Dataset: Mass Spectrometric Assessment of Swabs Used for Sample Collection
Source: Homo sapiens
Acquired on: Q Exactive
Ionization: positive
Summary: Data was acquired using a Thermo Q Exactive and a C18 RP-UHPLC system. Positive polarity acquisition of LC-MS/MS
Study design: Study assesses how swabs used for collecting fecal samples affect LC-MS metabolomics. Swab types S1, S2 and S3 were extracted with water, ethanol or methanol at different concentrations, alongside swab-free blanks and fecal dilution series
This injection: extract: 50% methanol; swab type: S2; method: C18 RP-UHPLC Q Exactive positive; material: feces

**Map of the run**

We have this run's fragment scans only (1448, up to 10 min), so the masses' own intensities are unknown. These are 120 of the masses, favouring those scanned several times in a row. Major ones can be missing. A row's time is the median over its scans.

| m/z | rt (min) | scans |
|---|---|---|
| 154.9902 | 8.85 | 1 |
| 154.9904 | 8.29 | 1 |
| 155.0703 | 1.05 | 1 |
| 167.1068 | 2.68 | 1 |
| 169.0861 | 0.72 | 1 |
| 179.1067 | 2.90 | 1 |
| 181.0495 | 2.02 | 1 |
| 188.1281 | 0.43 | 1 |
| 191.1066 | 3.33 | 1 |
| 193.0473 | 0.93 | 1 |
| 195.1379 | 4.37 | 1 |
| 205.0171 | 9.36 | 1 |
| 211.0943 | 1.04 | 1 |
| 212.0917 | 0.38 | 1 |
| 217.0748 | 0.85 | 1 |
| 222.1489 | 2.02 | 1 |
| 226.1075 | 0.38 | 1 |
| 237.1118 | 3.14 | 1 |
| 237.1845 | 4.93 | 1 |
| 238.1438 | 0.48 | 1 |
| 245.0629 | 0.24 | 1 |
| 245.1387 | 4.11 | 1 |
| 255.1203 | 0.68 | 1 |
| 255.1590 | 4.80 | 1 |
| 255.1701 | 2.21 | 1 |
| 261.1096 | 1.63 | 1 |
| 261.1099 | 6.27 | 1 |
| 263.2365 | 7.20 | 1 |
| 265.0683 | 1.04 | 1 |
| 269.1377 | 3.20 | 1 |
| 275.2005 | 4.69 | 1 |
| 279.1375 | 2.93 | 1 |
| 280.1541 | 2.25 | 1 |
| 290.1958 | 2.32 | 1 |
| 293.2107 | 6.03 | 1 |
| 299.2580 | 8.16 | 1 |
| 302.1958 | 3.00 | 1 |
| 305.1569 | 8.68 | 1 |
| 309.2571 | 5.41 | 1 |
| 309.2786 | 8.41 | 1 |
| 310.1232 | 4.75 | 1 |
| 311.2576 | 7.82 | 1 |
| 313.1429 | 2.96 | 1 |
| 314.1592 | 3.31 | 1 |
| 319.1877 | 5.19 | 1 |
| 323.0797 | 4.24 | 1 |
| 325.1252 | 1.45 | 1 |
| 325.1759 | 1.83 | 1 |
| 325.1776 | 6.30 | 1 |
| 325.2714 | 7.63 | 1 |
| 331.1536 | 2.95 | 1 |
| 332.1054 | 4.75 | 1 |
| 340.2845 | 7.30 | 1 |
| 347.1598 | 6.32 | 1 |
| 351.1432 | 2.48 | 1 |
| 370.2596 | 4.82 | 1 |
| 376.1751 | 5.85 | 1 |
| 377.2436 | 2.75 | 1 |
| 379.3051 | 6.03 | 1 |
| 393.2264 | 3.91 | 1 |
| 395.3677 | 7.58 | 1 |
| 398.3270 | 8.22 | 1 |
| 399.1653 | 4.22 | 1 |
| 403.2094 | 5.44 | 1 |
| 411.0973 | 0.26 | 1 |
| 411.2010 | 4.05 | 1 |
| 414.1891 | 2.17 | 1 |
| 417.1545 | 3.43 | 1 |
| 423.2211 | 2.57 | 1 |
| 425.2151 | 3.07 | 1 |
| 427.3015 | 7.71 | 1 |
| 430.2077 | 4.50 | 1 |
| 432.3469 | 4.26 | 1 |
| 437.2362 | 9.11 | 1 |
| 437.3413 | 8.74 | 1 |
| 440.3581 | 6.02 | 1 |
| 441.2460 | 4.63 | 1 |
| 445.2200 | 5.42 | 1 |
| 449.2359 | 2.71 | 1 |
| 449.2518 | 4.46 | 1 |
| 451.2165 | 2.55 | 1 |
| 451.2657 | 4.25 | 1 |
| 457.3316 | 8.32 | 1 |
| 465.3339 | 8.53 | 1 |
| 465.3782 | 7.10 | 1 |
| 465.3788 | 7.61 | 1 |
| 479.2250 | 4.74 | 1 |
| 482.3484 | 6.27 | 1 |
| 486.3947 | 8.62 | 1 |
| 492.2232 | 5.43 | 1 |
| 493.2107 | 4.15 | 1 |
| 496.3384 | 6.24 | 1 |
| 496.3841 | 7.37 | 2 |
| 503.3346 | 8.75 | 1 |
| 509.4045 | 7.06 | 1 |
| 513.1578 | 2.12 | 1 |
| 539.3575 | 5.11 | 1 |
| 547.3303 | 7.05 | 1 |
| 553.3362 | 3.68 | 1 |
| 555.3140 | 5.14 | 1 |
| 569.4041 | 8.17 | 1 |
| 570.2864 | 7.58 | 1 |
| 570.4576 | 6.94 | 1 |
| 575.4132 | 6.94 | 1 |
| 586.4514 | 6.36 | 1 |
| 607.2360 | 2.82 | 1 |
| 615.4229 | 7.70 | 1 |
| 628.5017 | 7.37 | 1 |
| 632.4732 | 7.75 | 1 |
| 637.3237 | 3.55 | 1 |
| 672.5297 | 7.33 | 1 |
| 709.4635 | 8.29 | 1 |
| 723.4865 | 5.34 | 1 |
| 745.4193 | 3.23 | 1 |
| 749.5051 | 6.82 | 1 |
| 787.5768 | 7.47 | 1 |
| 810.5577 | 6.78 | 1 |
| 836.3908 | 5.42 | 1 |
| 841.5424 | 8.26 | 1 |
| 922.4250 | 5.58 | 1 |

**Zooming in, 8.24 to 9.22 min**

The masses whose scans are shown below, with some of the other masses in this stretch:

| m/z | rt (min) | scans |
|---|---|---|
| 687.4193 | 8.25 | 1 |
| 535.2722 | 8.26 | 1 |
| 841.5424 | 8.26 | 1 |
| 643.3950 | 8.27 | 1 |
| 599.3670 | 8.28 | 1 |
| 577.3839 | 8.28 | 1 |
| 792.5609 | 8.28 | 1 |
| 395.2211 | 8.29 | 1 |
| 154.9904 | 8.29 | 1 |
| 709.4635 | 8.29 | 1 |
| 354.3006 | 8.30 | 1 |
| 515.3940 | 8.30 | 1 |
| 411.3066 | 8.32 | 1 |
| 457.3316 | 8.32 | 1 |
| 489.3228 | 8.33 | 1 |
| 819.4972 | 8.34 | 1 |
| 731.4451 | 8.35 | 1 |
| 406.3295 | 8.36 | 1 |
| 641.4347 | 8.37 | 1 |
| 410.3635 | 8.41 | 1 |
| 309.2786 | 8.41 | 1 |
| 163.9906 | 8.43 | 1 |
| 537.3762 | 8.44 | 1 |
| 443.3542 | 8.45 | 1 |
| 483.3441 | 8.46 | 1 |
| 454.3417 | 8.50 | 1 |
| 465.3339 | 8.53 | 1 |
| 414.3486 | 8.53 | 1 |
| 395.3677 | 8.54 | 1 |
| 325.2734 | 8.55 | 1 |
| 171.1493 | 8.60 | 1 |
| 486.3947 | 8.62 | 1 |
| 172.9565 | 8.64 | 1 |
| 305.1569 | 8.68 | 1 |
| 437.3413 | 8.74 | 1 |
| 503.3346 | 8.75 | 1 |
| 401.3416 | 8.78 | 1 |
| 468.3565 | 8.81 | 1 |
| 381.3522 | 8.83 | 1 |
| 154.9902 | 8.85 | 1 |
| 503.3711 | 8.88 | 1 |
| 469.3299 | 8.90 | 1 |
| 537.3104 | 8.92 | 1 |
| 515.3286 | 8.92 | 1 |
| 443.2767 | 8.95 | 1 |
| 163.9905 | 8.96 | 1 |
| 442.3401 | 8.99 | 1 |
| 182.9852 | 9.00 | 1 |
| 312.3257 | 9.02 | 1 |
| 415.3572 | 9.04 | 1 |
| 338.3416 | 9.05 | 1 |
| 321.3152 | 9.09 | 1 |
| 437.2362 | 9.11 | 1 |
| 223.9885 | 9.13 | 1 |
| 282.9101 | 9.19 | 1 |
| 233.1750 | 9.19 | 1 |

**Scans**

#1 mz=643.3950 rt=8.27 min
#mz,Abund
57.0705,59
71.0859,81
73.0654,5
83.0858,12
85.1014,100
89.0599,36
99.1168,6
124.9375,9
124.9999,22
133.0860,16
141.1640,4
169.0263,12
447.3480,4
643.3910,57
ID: Fragments with one fitting formula: 133.0860 C6H13O3+, 89.0599 C4H9O2+, 85.1014 C6H13+, 71.0859 C5H11+, 57.0705 C4H9+. Commonly read as 133.0860 (polyethylene glycol unit), 89.0599 (polyethylene glycol unit), though other structures fit.

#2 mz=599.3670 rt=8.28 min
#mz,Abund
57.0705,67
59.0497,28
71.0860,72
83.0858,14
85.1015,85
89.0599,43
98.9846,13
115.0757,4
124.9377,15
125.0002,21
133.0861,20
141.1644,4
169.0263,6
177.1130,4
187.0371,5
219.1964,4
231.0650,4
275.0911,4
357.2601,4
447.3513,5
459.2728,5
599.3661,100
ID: Fragments with one fitting formula: 89.0599 C4H9O2+, 85.1015 C6H13+, 71.0860 C5H11+, 59.0497 C3H7O+, 57.0705 C4H9+. Commonly read as 89.0599 (polyethylene glycol unit), though other structures fit.

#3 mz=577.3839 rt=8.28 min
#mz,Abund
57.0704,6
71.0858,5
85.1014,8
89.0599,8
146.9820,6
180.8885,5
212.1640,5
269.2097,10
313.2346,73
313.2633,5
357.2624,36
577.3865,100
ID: Ion formula probably C28H59NaO8P+. Another ion of the same compound would help confirm this. Estimated probability 0.57.

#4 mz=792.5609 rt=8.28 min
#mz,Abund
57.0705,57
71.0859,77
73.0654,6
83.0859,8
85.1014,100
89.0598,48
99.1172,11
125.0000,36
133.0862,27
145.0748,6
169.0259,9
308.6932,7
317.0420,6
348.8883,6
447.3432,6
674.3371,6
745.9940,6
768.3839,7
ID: Fragments with one fitting formula: 133.0862 C6H13O3+, 89.0598 C4H9O2+, 85.1014 C6H13+, 71.0859 C5H11+, 57.0705 C4H9+. Commonly read as 133.0862 (polyethylene glycol unit), 89.0598 (polyethylene glycol unit), though other structures fit.

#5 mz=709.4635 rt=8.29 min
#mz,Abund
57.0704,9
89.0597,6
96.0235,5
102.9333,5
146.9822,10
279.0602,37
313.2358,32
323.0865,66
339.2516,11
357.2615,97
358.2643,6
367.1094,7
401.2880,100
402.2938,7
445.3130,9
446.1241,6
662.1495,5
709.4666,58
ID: Fragments with one fitting formula: 89.0597 C4H9O2+, 57.0704 C4H9+.

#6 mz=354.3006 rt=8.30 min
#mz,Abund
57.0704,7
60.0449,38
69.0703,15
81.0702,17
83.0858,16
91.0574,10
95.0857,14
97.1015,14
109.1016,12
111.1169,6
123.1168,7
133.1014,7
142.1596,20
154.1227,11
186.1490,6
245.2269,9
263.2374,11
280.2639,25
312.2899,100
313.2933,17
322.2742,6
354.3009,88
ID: Precursor loses C2H2O to 312.2899, C3H9NO2 to 263.2374. Ion C21H40NO3+, likely [M+H]+ of C21H39NO3; structure open. Estimated probability 0.76.
Possible structures (probability): 0.18 methyl 10-acetamido-9-hydroxyoctadecanoate, CCCCCCCCC(NC(C)=O)C(O)CCCCCCCC(=O)OC as [M+H-H2O]+ | 0.08 CCCCCCCCC1N=C(C)OC1CCCCCCCC(=O)OC as [M+H]+ | 0.07 methyl 8-[(2S,3R)-1-acetyl-3-octylaziridin-2-yl]octanoate, CCCCCCCCC1C(CCCCCCCC(=O)OC)N1C(C)=O as [M+H]+ | 0.06 CCCCCCCCC1OC(C)=NC1CCCCCCCC(=O)OC as [M+H]+ | 0.61 other

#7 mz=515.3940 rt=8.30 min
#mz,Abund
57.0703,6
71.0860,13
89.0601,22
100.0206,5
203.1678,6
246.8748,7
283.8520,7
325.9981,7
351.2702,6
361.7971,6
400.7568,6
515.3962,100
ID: Fragments with one fitting formula: 89.0601 C4H9O2+, 71.0860 C5H11+, 57.0703 C4H9+. Commonly read as 89.0601 (polyethylene glycol unit), though other structures fit.

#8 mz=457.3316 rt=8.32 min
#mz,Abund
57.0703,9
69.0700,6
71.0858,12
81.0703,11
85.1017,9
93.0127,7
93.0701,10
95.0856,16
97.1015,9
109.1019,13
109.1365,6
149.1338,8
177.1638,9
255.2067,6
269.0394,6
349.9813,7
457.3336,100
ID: Ion formula probably C29H45O4+. Estimated probability 0.79.

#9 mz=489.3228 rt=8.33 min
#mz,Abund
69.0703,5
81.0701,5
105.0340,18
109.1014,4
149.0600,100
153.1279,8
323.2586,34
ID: Fragments: 323.2586 C20H35O3+, 153.1279 C10H17O+, 149.0600 C9H9O2+, 105.0340 C7H5O+, 81.0701 C6H9+, 69.0703 C5H9+. Ion formula probably C29H45O6+. Estimated probability 0.68.
Possible structures for C29H44O6 [M+H]+ (probability): 0.16 CCCCCCCCC(=O)C=CCCCCCCC(=O)OCCOCCOC(=O)c1ccccc1 (in silico) | 0.84 other

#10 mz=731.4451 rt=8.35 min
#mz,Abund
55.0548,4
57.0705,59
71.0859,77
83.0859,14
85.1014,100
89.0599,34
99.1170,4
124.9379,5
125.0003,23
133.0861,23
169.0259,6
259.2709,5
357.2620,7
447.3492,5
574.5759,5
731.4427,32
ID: Fragments with one fitting formula: 133.0861 C6H13O3+, 89.0599 C4H9O2+, 85.1014 C6H13+, 71.0859 C5H11+, 57.0705 C4H9+. Commonly read as 133.0861 (polyethylene glycol unit), 89.0599 (polyethylene glycol unit), though other structures fit.

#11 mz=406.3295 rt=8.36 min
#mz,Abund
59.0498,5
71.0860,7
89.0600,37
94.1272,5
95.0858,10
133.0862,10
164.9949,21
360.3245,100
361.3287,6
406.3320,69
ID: Precursor loses CH2O2 to 360.3245. Ion C23H45NNaO3+, likely [M+Na]+ of C23H45NO3; structure open. Another ion of the same compound would help confirm this. Estimated probability 0.84.

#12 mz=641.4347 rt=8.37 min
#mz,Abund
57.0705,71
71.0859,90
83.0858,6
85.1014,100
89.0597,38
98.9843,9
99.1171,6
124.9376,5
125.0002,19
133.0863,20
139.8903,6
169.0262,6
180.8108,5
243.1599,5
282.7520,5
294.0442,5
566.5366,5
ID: Fragments with one fitting formula: 133.0863 C6H13O3+, 89.0597 C4H9O2+, 85.1014 C6H13+, 71.0859 C5H11+, 57.0705 C4H9+. Commonly read as 133.0863 (polyethylene glycol unit), 89.0597 (polyethylene glycol unit), though other structures fit.

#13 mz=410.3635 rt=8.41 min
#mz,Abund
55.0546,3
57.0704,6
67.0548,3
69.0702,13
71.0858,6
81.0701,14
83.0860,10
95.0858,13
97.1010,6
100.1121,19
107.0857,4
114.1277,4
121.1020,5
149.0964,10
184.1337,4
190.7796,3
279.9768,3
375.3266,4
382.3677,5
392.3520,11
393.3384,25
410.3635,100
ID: Fragments: 393.3384 C25H45O3+, 100.1121 C6H14N+, 81.0701 C6H9+, 69.0702 C5H9+. The ion is C25H48NO3+. Estimated probability 0.99.

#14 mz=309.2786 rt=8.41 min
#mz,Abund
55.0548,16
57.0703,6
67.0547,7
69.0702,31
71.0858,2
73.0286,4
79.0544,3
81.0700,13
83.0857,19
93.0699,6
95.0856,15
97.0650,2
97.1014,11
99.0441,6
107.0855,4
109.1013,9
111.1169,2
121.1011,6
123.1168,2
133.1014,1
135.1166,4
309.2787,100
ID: The ion is C20H37O2+. Estimated probability 1.00.

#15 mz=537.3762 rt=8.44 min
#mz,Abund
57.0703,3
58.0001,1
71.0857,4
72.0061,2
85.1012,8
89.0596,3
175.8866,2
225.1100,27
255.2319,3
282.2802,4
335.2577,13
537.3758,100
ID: Fragments: 335.2577 C21H35O3+, 255.2319 C16H31O2+, 225.1100 C10H18NaO4+, 85.1012 C6H13+, 71.0857 C5H11+, 57.0703 C4H9+. Ion formula probably C29H54NaO7+.

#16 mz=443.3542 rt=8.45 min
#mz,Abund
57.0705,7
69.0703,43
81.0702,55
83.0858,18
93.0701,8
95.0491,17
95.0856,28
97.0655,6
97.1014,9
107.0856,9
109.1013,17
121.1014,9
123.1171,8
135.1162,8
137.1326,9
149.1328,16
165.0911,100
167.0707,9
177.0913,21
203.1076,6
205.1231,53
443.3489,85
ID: Fragments with one fitting formula: 109.1013 C8H13+, 95.0856 C7H11+, 83.0858 C6H11+, 81.0702 C6H9+, 69.0703 C5H9+. Candidate ion formulas, none certain: C26H51O3S+ 0.44.

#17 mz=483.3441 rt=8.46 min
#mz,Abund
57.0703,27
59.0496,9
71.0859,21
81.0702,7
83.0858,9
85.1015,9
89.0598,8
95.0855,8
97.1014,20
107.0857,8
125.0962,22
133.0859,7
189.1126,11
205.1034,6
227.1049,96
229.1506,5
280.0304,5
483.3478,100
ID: Ion formula probably C29H48NaO4+. Another ion of the same compound would help confirm this. Estimated probability 0.85.

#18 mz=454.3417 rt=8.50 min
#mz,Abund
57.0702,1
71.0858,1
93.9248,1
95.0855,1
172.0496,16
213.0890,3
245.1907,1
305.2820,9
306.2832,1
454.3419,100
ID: Fragments with one fitting formula: 95.0855 C7H11+, 71.0858 C5H11+, 57.0702 C4H9+.

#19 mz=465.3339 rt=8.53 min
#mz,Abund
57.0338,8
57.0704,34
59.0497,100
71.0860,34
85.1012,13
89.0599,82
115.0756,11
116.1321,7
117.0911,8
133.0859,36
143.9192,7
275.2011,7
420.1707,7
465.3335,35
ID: The ion is C29H46NaO3+. Another ion of the same compound would help confirm this. Estimated probability 0.94.

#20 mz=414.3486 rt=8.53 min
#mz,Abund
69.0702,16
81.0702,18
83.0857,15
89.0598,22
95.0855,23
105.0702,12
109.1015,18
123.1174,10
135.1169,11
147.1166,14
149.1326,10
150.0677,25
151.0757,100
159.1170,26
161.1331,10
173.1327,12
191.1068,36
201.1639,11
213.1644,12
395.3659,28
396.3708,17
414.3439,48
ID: Fragments with one fitting formula: 159.1170 C12H15+, 151.0757 C9H11O2+, 109.1015 C8H13+, 95.0855 C7H11+, 89.0598 C4H9O2+. Commonly read as 89.0598 (polyethylene glycol unit), though other structures fit. Candidate ion formulas, none certain: C24H49NO2P+ 0.14.

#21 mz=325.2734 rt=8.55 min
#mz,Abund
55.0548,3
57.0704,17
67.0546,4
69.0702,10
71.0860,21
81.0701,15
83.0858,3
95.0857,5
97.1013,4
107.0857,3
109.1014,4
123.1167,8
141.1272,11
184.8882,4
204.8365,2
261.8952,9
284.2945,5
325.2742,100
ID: Peaks explained: 141.1272 C9H17O+, 123.1167 C9H15+, 81.0701 C6H9+, 71.0860 C5H11+, 69.0702 C5H9+, 57.0704 C4H9+. The ion is C20H37O3+. Estimated probability 1.00.

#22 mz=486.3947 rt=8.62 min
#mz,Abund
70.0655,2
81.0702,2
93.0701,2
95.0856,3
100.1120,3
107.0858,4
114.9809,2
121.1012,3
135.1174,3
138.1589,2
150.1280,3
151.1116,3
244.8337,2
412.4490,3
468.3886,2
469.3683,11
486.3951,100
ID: Ion formula probably C31H52NO3+. Estimated probability 0.90.

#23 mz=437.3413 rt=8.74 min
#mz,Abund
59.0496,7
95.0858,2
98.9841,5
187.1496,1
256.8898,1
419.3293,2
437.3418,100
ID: Ion formula probably C30H45O2+. A better scan would help confirm this.

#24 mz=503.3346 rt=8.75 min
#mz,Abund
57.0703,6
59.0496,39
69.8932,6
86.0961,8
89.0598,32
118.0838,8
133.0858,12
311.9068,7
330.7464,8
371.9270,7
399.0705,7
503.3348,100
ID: Fragments with one fitting formula: 133.0858 C6H13O3+, 89.0598 C4H9O2+, 86.0961 C5H12N+, 59.0496 C3H7O+, 57.0703 C4H9+. Commonly read as 133.0858 (polyethylene glycol unit), 89.0598 (polyethylene glycol unit), 86.0961 (leucine or isoleucine immonium), though other structures fit.

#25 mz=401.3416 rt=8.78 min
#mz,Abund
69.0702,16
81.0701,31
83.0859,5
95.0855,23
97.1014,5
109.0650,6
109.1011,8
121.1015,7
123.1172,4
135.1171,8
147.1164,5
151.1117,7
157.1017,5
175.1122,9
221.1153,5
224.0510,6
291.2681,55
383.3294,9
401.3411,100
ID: Fragments: 291.2681 C20H35O+, 95.0855 C7H11+, 81.0701 C6H9+, 69.0702 C5H9+. The ion is C27H45O2+. Estimated probability 0.99.

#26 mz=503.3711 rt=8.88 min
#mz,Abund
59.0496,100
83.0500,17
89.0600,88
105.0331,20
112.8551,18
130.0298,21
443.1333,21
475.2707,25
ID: Fragments with one fitting formula: 89.0600 C4H9O2+, 59.0496 C3H7O+. Commonly read as 89.0600 (polyethylene glycol unit), though other structures fit.

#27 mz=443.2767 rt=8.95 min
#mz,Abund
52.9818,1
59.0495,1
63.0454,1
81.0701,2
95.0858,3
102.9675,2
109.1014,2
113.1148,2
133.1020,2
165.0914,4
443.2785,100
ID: Ion C25H40NaO5+, likely [M+Na]+ of C25H40O5; structure open. A better scan would help confirm this. Estimated probability 0.78.

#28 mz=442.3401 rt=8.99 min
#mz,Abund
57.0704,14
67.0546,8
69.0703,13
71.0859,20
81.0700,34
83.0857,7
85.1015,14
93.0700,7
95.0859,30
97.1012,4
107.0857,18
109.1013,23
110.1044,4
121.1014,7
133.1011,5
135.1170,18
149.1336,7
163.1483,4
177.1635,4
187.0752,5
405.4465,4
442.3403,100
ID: Fragments with one fitting formula: 135.1170 C10H15+, 109.1013 C8H13+, 95.0859 C7H11+, 81.0700 C6H9+, 71.0859 C5H11+.

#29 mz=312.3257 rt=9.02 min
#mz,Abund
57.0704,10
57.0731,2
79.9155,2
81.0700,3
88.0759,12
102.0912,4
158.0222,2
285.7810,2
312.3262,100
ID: Ion C20H42NO+, likely [M+H]+ of C20H41NO; structure open. Estimated probability 0.93.
Possible structures for C20H41NO [M+H]+ (probability): 0.49 4-hexadecylmorpholine, CCCCCCCCCCCCCCCCN1CCOCC1 | 0.12 Icosanamide, CCCCCCCCCCCCCCCCCCCC(N)=O | 0.39 other

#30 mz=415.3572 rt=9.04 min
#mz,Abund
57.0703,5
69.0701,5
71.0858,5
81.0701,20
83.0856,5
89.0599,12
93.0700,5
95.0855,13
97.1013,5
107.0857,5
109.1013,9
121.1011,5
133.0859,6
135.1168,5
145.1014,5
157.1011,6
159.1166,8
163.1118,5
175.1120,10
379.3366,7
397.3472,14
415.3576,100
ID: Ion C28H47O2+, likely [M+H]+ of C28H46O2; structure open. Estimated probability 0.83. Class: Steroids and steroid derivatives.
Possible structures for C28H46O2 [M+H]+ (probability): 0.12 7-Ketocampesterol, CC(C)C(C)CCC(C)C1CCC2C3C(=O)C=C4CC(O)CCC4(C)C3CCC12C | 0.10 CC(C)C(C)CCC(C)C1CCC2C3C(C=O)=C4CC(O)CCC4(C)C3CCC12C | 0.04 5a-Campestan-3,6-dion, CC(C)C(C)CCC(C)C1CCC2C3CC(=O)C4CC(=O)CCC4(C)C3CCC12C | 0.04 CCC(CCCC1CCC2C3C(=O)C=C4CC(O)CCC4(C)C3CCC12C)C(C)C | 0.03 CC(CCCC(C)(C)C)C1CCC2C3C(=O)C=C4CC(O)CCC4(C)C3CCC12C | 0.67 other

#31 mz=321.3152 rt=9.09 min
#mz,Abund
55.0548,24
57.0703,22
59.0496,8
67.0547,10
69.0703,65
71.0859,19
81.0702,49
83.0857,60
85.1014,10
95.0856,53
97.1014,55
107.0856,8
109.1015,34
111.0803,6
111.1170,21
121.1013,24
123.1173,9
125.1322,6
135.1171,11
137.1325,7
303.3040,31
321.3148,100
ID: The ion is C22H41O+. Estimated probability 1.00. Class: Fatty Acyls.

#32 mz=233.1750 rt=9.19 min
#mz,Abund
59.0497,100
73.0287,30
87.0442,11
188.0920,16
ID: Ion formula probably C12H25O4+. Estimated probability 0.62.

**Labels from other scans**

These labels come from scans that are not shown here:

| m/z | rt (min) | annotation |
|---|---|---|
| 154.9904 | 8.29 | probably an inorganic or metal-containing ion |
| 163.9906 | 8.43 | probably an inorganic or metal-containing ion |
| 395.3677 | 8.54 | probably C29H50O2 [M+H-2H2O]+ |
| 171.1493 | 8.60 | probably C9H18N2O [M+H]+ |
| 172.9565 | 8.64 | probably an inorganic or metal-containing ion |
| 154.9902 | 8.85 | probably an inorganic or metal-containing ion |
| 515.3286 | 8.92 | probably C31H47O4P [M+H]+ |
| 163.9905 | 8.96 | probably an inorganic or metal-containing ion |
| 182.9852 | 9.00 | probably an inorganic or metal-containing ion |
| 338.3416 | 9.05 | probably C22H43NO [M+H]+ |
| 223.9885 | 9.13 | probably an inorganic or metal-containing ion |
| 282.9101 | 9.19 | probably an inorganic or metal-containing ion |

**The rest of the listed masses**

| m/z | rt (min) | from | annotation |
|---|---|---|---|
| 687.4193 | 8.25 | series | probably a PEG-type polymer or detergent, one of a series with steps of C2H4O |
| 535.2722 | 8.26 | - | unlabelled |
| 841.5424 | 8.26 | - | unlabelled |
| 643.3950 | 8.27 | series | probably a PEG-type polymer or detergent, one of a series with steps of C2H4O |
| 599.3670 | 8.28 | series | probably a PEG-type polymer or detergent, one of a series with steps of C2H4O |
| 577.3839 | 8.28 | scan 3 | tentatively C28H59NaO8P+ |
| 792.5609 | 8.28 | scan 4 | unlabelled |
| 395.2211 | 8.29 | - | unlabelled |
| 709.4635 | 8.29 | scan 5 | unlabelled |
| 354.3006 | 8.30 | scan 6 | probably C21H39NO3 [M+H]+ |
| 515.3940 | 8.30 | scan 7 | unlabelled |
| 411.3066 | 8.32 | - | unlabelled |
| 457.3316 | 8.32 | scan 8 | tentatively C29H45O4+ |
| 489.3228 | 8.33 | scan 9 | tentatively C29H45O6+ |
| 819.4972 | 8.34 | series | probably a PEG-type polymer or detergent, one of a series with steps of C2H4O |
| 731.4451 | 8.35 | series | probably a PEG-type polymer or detergent, one of a series with steps of C2H4O |
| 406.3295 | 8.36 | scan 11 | probably C23H45NO3 [M+Na]+ |
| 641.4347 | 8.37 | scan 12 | unlabelled |
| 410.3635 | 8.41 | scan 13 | C25H48NO3+ |
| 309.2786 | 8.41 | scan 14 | C20H37O2+ |
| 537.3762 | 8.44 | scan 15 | tentatively C29H54NaO7+ |
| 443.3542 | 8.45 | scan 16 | unlabelled |
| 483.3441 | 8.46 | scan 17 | tentatively C29H48NaO4+ |
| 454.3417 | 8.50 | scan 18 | unlabelled |
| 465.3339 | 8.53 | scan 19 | probably C29H46NaO3+ |
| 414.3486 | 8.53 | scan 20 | unlabelled |
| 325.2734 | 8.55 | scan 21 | C20H37O3+ |
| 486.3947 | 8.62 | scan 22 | tentatively C31H52NO3+ |
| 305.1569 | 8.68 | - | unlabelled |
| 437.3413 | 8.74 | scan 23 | tentatively C30H45O2+ |
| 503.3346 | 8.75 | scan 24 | unlabelled |
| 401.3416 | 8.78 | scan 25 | C27H45O2+ |
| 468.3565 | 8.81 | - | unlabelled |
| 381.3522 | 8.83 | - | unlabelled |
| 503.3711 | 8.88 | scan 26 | unlabelled |
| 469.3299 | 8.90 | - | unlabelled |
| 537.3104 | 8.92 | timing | probably [M+Na]+ of the molecule that gives 515.3286 (C31H47O4P) |
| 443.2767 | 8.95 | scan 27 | probably C25H40O5 [M+Na]+ |
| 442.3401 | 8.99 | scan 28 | unlabelled |
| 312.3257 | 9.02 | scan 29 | probably C20H41NO [M+H]+ |
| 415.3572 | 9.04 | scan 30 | probably C28H46O2 [M+H]+ |
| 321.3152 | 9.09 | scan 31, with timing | probably [M+H-NH3]+ of the molecule that gives 338.3416 (C22H43NO) |
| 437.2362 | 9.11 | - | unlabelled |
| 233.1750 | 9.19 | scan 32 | tentatively C12H25O4+ |

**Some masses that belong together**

- At 8.92 min, 2 masses probably come from one molecule, C31H47O4P: 515.3286 [M+H]+ and 537.3104 [M+Na]+.
- At 9.05 min, 2 masses probably come from one molecule, C22H43NO: 338.3416 [M+H]+ and 321.3152 [M+H-NH3]+.